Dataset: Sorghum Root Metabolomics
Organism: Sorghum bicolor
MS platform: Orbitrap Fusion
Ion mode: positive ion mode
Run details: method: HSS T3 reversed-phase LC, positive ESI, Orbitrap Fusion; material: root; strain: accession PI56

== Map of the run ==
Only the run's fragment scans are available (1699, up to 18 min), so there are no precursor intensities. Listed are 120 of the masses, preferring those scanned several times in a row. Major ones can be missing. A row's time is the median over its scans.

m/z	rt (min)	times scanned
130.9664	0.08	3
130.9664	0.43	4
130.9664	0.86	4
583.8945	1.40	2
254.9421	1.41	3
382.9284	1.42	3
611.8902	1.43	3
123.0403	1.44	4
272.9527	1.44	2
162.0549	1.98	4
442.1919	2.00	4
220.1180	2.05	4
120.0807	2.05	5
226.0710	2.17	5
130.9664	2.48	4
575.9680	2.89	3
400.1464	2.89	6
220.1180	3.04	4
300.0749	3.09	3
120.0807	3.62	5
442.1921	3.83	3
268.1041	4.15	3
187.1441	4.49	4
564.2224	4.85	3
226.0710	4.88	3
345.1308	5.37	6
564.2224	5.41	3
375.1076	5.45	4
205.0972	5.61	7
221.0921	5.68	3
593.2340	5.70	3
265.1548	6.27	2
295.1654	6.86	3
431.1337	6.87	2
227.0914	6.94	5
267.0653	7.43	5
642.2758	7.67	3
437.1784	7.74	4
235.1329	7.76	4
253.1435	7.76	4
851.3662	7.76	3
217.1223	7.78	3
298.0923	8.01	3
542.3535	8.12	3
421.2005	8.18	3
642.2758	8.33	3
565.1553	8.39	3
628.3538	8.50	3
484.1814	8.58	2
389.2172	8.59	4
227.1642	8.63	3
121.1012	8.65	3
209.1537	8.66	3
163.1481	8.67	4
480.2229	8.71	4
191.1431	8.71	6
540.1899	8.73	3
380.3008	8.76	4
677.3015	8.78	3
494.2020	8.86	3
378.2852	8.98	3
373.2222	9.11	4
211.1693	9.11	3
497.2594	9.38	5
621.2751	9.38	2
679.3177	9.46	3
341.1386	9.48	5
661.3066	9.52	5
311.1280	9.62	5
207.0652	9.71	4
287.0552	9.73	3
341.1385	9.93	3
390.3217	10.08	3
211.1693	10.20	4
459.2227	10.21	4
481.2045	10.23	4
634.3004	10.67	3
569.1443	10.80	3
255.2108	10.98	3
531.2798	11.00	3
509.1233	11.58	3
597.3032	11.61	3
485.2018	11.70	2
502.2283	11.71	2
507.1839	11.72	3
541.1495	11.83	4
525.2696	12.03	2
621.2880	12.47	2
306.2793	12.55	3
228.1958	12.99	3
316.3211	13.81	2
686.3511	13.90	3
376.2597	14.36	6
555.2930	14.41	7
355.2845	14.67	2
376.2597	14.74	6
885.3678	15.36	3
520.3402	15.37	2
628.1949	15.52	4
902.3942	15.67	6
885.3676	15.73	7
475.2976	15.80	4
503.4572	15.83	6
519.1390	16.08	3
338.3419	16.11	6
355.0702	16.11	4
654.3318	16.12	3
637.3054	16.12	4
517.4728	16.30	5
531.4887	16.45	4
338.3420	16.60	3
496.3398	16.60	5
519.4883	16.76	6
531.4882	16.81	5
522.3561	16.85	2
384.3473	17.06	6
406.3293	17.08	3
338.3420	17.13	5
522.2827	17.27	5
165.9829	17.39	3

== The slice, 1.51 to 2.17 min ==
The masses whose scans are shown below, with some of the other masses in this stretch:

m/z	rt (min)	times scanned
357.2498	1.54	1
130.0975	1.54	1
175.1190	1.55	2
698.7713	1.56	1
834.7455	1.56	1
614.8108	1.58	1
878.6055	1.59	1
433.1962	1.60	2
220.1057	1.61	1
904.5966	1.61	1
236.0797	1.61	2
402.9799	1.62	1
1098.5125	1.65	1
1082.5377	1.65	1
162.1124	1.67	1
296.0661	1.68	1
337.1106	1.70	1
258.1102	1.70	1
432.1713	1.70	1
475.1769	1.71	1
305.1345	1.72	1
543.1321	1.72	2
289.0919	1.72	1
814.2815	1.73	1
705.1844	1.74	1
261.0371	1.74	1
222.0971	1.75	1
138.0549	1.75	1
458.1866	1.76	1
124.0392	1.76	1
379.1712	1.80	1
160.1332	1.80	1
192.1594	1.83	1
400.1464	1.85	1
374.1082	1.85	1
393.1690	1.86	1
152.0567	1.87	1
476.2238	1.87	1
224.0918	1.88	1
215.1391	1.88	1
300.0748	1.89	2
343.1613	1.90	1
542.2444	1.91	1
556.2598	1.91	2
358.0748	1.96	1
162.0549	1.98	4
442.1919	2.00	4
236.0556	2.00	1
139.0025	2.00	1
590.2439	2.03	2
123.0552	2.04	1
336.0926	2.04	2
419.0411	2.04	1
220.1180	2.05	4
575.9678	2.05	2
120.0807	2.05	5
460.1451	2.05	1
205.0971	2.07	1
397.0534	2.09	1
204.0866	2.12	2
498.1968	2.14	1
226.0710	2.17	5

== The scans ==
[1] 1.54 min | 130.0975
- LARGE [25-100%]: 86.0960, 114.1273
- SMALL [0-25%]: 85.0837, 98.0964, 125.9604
Tentative composition C5H12N3O+. Possibly formed in the source.

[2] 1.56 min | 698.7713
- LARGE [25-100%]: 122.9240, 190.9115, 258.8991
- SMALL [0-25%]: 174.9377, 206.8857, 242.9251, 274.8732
Likely inorganic or metal-containing ion. (p = 0.80)

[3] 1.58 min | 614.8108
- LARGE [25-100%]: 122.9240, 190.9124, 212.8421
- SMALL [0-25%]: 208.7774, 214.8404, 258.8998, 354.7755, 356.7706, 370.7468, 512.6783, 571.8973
Likely inorganic or metal-containing ion. (p = 0.65)

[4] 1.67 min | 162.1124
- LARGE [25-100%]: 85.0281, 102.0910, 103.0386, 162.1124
Ion formula C7H16NO3+; adduct and structure open. (p = 1.00).
Peak assignments: 162.1124: C7H16NO3+ (precursor); 103.0386: C4H7O3+ loss of C3H9N; 102.0910: C5H12NO+ loss of C2H4O2; 85.0281: C4H5O2+

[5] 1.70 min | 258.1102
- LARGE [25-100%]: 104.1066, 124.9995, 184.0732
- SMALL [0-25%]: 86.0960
C8H21NO6P, seen as [M]+. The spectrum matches Glycero-3-phosphocholine, C[N+](C)(C)CCOP(=O)(O)OCC(O)CO (MSI level 2). Belongs to Lipids and lipid-like molecules > Glycerophospholipids.
Peak assignments: 184.0732: C5H15NO4P+ loss of C3H6O2; 124.9995: C2H6O4P+; 104.1066: C5H14NO+; 86.0960: C5H12N+

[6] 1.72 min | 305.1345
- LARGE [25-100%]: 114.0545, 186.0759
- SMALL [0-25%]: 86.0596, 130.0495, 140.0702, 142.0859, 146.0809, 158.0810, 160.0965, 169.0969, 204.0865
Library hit: Deoxymugineic acid (DMA); C12H20N2O7; [M+H]+; O=C(O)C(O)CCNC(CCN1CCC1C(=O)O)C(=O)O. Belongs to Organic acids and derivatives > Carboxylic acids and derivatives.
Peak assignments: 204.0865: C8H14NO5+ (piece *CCC(NCCC(O)C(=O)O)C(=O)O); 186.0759: C8H12NO4+ (piece *C(CCN1CCC1C(=O)O)C(=O)O); 169.0969: C8H13N2O2+; 160.0965: C7H14NO3+; 158.0810: C7H12NO3+; 146.0809: C6H12NO3+; 142.0859: C7H12NO2+; 140.0702: C7H10NO2+; 130.0495: C5H8NO3+; 114.0545: C5H8NO2+ (piece *CN1CCC1C(=O)O); 86.0596: C4H8NO+

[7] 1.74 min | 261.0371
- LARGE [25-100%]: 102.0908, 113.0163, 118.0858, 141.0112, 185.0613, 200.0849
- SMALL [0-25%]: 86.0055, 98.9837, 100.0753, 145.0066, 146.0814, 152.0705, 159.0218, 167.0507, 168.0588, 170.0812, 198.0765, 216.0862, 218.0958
Low-mass fragments fit 100.0753 C5H10NO+.

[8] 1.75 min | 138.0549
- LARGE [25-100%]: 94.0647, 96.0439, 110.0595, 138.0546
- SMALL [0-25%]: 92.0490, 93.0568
Ion formula C7H8NO2+; adduct and structure open. (p = 1.00). Likely class: Pyridines and derivatives.
Peak assignments: 138.0546: C7H8NO2+ (precursor); 110.0595: C6H8NO+ loss of CO; 96.0439: C5H6NO+ loss of C2H2O; 94.0647: C6H8N+ loss of CO2; 92.0490: C6H6N+ loss of CH2O2

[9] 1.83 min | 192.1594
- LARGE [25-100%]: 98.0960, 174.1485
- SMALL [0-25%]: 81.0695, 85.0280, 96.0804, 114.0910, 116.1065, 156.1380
Formula C9H21NO3, ion [M+H]+. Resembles Triisopropanolamine (CC(O)CN(CC(C)O)CC(C)O) but not peak for peak; possibly an isomer.
Peak assignments: 174.1485: C9H20NO2+ loss of H2O; 156.1380: C9H18NO+ loss of 2 H2O; 116.1065: C6H14NO+ loss of C3H8O2; 114.0910: C6H12NO+; 98.0960: C6H12N+; 96.0804: C6H10N+; 81.0695: C6H9+

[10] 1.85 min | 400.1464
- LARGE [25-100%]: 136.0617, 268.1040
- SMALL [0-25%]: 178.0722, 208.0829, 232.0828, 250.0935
C15H22N5O8+; most likely C15H21N5O8 as [M+H]+. No structure assigned. (p = 0.99).
Peak assignments: 268.1040: C10H14N5O4+; 250.0935: C10H12N5O3+; 232.0828: C10H10N5O2+; 208.0829: C8H10N5O2+; 178.0722: C7H8N5O+; 136.0617: C5H6N5+
Chance of each structure for C15H21N5O8 [M+H]+: OCC1OC(Nc2ncnc3c2ncn3C2OC(CO)C(O)C2O)C(O)C1O, p=0.08; Nc1ncnc2c1ncn2C1OC(COC2OC(CO)C(O)C2O)C(O)C1O, p=0.04; something else, p=0.88

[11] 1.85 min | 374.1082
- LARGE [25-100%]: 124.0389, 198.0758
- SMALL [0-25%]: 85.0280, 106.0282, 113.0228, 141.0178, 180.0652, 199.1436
Ion formula C15H20NO10+; adduct and structure open. (p = 1.00). Likely class: Organooxygen compounds.
Peak assignments: 198.0758: C9H12NO4+; 180.0652: C9H10NO3+; 141.0178: C6H5O4+; 124.0389: C6H6NO2+; 113.0228: C5H5O3+; 106.0282: C6H4NO+; 85.0280: C4H5O2+

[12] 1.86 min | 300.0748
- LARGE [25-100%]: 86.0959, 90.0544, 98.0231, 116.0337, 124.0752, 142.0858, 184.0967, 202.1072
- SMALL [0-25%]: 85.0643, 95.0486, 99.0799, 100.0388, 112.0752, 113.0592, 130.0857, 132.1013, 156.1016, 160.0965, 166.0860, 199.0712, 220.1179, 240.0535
C9H18NO8S+; most likely C9H17NO8S as [M+H]+. No structure assigned. (p = 0.99). Likely class: Carboxylic acids and derivatives.
Peak assignments: 240.0535: C7H14NO6S+ loss of C2H4O2; 220.1179: C9H18NO5+ loss of SO3; 202.1072: C9H16NO4+ loss of H2O4S; 160.0965: C7H14NO3+; 156.1016: C8H14NO2+; 142.0858: C7H12NO2+; 132.1013: C6H14NO2+; 130.0857: C6H12NO2+; 124.0752: C7H10NO+; 116.0337: C4H6NO3+; 113.0592: C6H9O2+; 112.0752: C6H10NO+; 100.0388: C4H6NO2+; 99.0799: C6H11O+; 98.0231: C4H4NO2+; 95.0486: C6H7O+; 90.0544: C3H8NO2+; 86.0959: C5H12N+; 85.0643: C5H9O+
Chance of each structure for C9H17NO8S [M+H]+: CC(C)(COS(=O)(=O)O)C(O)C(=O)NCCC(=O)O (in silico), p=0.14; CC(C)(CO)C(OS(=O)(=O)O)C(=O)NCCC(=O)O (in silico), p=0.04; CC(C)(CO)C(O)C(=O)NCCC(=O)OS(=O)(=O)O, p=0.03; something else, p=0.79

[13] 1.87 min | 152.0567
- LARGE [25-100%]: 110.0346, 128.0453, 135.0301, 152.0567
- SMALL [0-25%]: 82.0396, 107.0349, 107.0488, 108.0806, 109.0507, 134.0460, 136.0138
Neutral formula C5H5N5O ([M+H]+); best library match guanine, SMILES Nc1nc(=O)c2[nH]cnc2[nH]1. Class: Organoheterocyclic compounds > Imidazopyrimidines.
Peak assignments: 152.0567: C5H6N5O+ (precursor); 135.0301: C5H3N4O+ loss of NH3; 134.0460: C5H4N5+ loss of H2O; 110.0346: C4H4N3O+ loss of CH2N2; 109.0507: C4H5N4+ loss of HNCO

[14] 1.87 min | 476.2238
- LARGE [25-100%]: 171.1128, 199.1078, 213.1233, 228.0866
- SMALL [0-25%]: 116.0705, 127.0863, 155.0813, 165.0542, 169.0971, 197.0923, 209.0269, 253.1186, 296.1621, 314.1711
C20H34N3O10+; most likely C20H33N3O10 as [M+H]+. No structure assigned. (p = 0.97).
Peak assignments: 228.0866: C10H14NO5+; 213.1233: C10H17N2O3+; 199.1078: C9H15N2O3+; 197.0923: C9H13N2O3+; 171.1128: C8H15N2O2+; 169.0971: C8H13N2O2+; 165.0542: C9H9O3+; 155.0813: C7H11N2O2+; 127.0863: C6H11N2O+; 116.0705: C5H10NO2+
Chance of each structure for C20H33N3O10 [M+H]+: CC(OC1OC(CO)C(O)C(O)C1O)C(N)C(=O)N1CCCC1C(=O)N1CCCC1C(=O)O (in silico), p=0.16; something else, p=0.84

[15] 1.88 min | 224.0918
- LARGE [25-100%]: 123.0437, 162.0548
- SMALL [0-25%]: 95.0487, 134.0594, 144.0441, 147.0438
C11H14NO4+; most likely C11H13NO4 as [M+H]+. No structure assigned. (p = 0.91).
Peak assignments: 162.0548: C9H8NO2+ loss of C2H6O2; 147.0438: C9H7O2+ loss of C2H7NO2; 144.0441: C9H6NO+; 134.0594: C8H8NO+ loss of C3H6O3; 123.0437: C7H7O2+; 95.0487: C6H7O+

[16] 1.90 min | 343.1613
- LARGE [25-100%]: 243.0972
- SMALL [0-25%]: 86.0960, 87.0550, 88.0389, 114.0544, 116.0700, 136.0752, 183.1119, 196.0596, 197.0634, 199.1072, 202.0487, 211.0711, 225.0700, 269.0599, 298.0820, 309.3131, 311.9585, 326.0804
C14H23N4O6+; most likely C14H22N4O6 as [M+H]+. No structure assigned. This scan alone may not settle the call. (p = 0.92).
Peak assignments: 243.0972: C10H15N2O5+; 211.0711: C9H11N2O4+; 202.0487: C11H8NO3+; 199.1072: C9H15N2O3+; 196.0596: C9H10NO4+; 183.1119: C9H15N2O2+; 136.0752: C8H10NO+; 116.0700: C5H10NO2+; 114.0544: C5H8NO2+; 88.0389: C3H6NO2+; 87.0550: C3H7N2O+; 86.0960: C5H12N+
Chance of each structure for C14H22N4O6 [M+H]+: CC(=O)NC(C)C(=O)NC(CC(N)=O)C(=O)N1CCCC1C(=O)O (in silico), p=0.18; something else, p=0.82

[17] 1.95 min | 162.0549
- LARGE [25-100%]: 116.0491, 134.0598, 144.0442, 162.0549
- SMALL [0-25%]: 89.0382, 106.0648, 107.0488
Ion formula C9H8NO2+; adduct and structure open. (p = 1.00).
Peak assignments: 162.0549: C9H8NO2+ (precursor); 144.0442: C9H6NO+ loss of H2O; 134.0598: C8H8NO+ loss of CO; 116.0491: C8H6N+ loss of CH2O2; 107.0488: C7H7O+ loss of C2HNO; 106.0648: C7H8N+ loss of C2O2; 89.0382: C7H5+ loss of C2H3NO2

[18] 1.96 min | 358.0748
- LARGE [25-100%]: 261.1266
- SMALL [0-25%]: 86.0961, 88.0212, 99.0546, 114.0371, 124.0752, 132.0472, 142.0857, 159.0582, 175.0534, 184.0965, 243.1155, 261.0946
Ion formula C12H17NNaO10+; adduct and structure open. This scan alone may not settle the call. Some main peaks are unassigned, so the spectrum may be mixed.

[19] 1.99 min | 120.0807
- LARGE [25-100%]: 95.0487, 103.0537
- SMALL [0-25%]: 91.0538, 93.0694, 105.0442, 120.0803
Ion formula C8H10N+; adduct and structure open. (p = 1.00).
Peak assignments: 120.0803: C8H10N+ (precursor); 103.0537: C8H7+ loss of NH3; 93.0694: C7H9+ loss of HCN; 91.0538: C7H7+ loss of CH3N

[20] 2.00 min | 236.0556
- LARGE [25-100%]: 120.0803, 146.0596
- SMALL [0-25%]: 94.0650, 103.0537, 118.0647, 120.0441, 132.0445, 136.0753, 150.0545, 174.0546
Ion formula C11H10NO5+; adduct and structure open. (p = 0.99).
Peak assignments: 174.0546: C10H8NO2+ loss of CH2O3; 150.0545: C8H8NO2+ loss of C3H2O3; 146.0596: C9H8NO+ loss of C2H2O4; 136.0753: C8H10NO+ loss of C3O4; 132.0445: C8H6NO+; 120.0803: C8H10N+; 120.0441: C7H6NO+; 118.0647: C8H8N+; 103.0537: C8H7+

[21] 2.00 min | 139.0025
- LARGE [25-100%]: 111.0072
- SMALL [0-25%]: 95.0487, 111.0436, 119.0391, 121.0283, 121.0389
Ion formula C6H3O4+; adduct and structure open. (p = 0.98).
Peak assignments: 111.0072: C5H3O3+ loss of CO

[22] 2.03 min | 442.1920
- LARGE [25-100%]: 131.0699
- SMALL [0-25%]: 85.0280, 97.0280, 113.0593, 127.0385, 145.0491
C17H32NO12+; most likely C17H28O12 as [M+NH4]+. No structure assigned. (p = 0.98).
Peak assignments: 145.0491: C6H9O4+; 131.0699: C6H11O3+; 127.0385: C6H7O3+; 113.0593: C6H9O2+; 97.0280: C5H5O2+; 85.0280: C4H5O2+

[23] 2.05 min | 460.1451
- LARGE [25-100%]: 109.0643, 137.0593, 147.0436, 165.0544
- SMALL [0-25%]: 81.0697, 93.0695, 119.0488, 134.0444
Ion C19H26NO12+; neutral C19H22O12, RDBE 9; structure open.
Peak assignments: 165.0544: C9H9O3+; 147.0436: C9H7O2+; 137.0593: C8H9O2+; 119.0488: C8H7O+; 109.0643: C7H9O+; 93.0695: C7H9+; 81.0697: C6H9+

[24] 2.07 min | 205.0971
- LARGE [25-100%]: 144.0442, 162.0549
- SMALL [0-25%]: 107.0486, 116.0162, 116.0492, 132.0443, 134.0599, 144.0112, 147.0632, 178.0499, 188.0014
Ion formula C11H13N2O2+; adduct and structure open. (p = 0.99).
Peak assignments: 162.0549: C9H8NO2+ loss of C2H5N; 144.0442: C9H6NO+ loss of C2H7NO; 134.0599: C8H8NO+ loss of C3H5NO; 132.0443: C8H6NO+ loss of C3H7NO; 116.0492: C8H6N+ loss of C3H7NO2; 107.0486: C7H7O+ loss of C4H6N2O

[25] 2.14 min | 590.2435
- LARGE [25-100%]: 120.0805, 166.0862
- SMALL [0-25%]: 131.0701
Ion formula C26H40NO14+; adduct and structure open. (p = 0.99). Likely class: Carboxylic acids and derivatives.
Peak assignments: 166.0862: C9H12NO2+; 131.0701: C6H11O3+; 120.0805: C8H10N+

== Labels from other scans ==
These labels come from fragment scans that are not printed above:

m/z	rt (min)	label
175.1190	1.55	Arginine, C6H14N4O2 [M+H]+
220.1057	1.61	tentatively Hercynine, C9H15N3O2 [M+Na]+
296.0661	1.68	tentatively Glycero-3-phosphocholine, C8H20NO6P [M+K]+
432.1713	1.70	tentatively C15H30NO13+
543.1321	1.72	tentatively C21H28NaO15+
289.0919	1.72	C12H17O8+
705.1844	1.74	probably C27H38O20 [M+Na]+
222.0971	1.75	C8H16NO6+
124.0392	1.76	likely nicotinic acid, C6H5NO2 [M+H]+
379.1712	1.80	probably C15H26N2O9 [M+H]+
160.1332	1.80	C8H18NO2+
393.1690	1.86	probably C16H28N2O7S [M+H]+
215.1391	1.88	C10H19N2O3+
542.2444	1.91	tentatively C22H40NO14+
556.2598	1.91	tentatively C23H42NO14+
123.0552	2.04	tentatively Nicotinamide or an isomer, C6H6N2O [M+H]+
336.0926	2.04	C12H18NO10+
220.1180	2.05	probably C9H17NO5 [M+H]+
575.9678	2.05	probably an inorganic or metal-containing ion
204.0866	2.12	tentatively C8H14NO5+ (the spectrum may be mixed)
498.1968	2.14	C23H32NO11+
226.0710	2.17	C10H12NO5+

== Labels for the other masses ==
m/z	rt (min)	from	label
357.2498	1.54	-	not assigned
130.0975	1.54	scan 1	tentatively C5H12N3O+
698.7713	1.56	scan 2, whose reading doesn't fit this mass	not assigned
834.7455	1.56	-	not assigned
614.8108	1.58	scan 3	probably an inorganic or metal-containing ion
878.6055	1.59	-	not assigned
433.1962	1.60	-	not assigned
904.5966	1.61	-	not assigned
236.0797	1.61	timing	probably [M+K]+ of the molecule that gives 220.1057 (tentatively Hercynine)
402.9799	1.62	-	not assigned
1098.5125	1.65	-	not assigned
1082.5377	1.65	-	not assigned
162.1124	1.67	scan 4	C7H16NO3+
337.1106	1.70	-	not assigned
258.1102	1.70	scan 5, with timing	putatively Glycero-3-phosphocholine, C8H21NO6P [M]+, though it may just be [M+H]+ of the molecule that gives 296.0661 (tentatively Glycero-3-phosphocholine)
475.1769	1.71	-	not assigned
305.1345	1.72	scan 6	putatively Deoxymugineic acid (DMA), C12H20N2O7 [M+H]+
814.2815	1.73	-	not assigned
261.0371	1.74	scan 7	not assigned
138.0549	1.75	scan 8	C7H8NO2+
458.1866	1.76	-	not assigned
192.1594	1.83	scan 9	tentatively Triisopropanolamine or an isomer, C9H21NO3 [M+H]+, usually a lab contaminant
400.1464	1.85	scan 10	probably C15H21N5O8 [M+H]+
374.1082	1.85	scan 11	C15H20NO10+
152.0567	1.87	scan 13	putatively guanine, C5H5N5O [M+H]+
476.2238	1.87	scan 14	probably C20H33N3O10 [M+H]+
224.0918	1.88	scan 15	probably C11H13NO4 [M+H]+
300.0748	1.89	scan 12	probably C9H17NO8S [M+H]+
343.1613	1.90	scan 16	probably C14H22N4O6 [M+H]+
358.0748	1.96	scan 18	probably C12H17NNaO10+ (the spectrum may be mixed)
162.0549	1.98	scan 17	C9H8NO2+
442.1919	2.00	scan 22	probably C17H28O12 [M+NH4]+
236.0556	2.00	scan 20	C11H10NO5+
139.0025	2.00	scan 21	C6H3O4+
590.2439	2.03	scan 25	C26H40NO14+
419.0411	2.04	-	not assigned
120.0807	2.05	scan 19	C8H10N+
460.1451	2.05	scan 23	C19H26NO12+
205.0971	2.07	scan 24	C11H13N2O2+
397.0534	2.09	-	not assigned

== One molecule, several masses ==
- At 1.61 min, 2 masses probably come from one molecule, tentatively Hercynine (C9H15N3O2): 220.1057 [M+Na]+ and 236.0797 [M+K]+.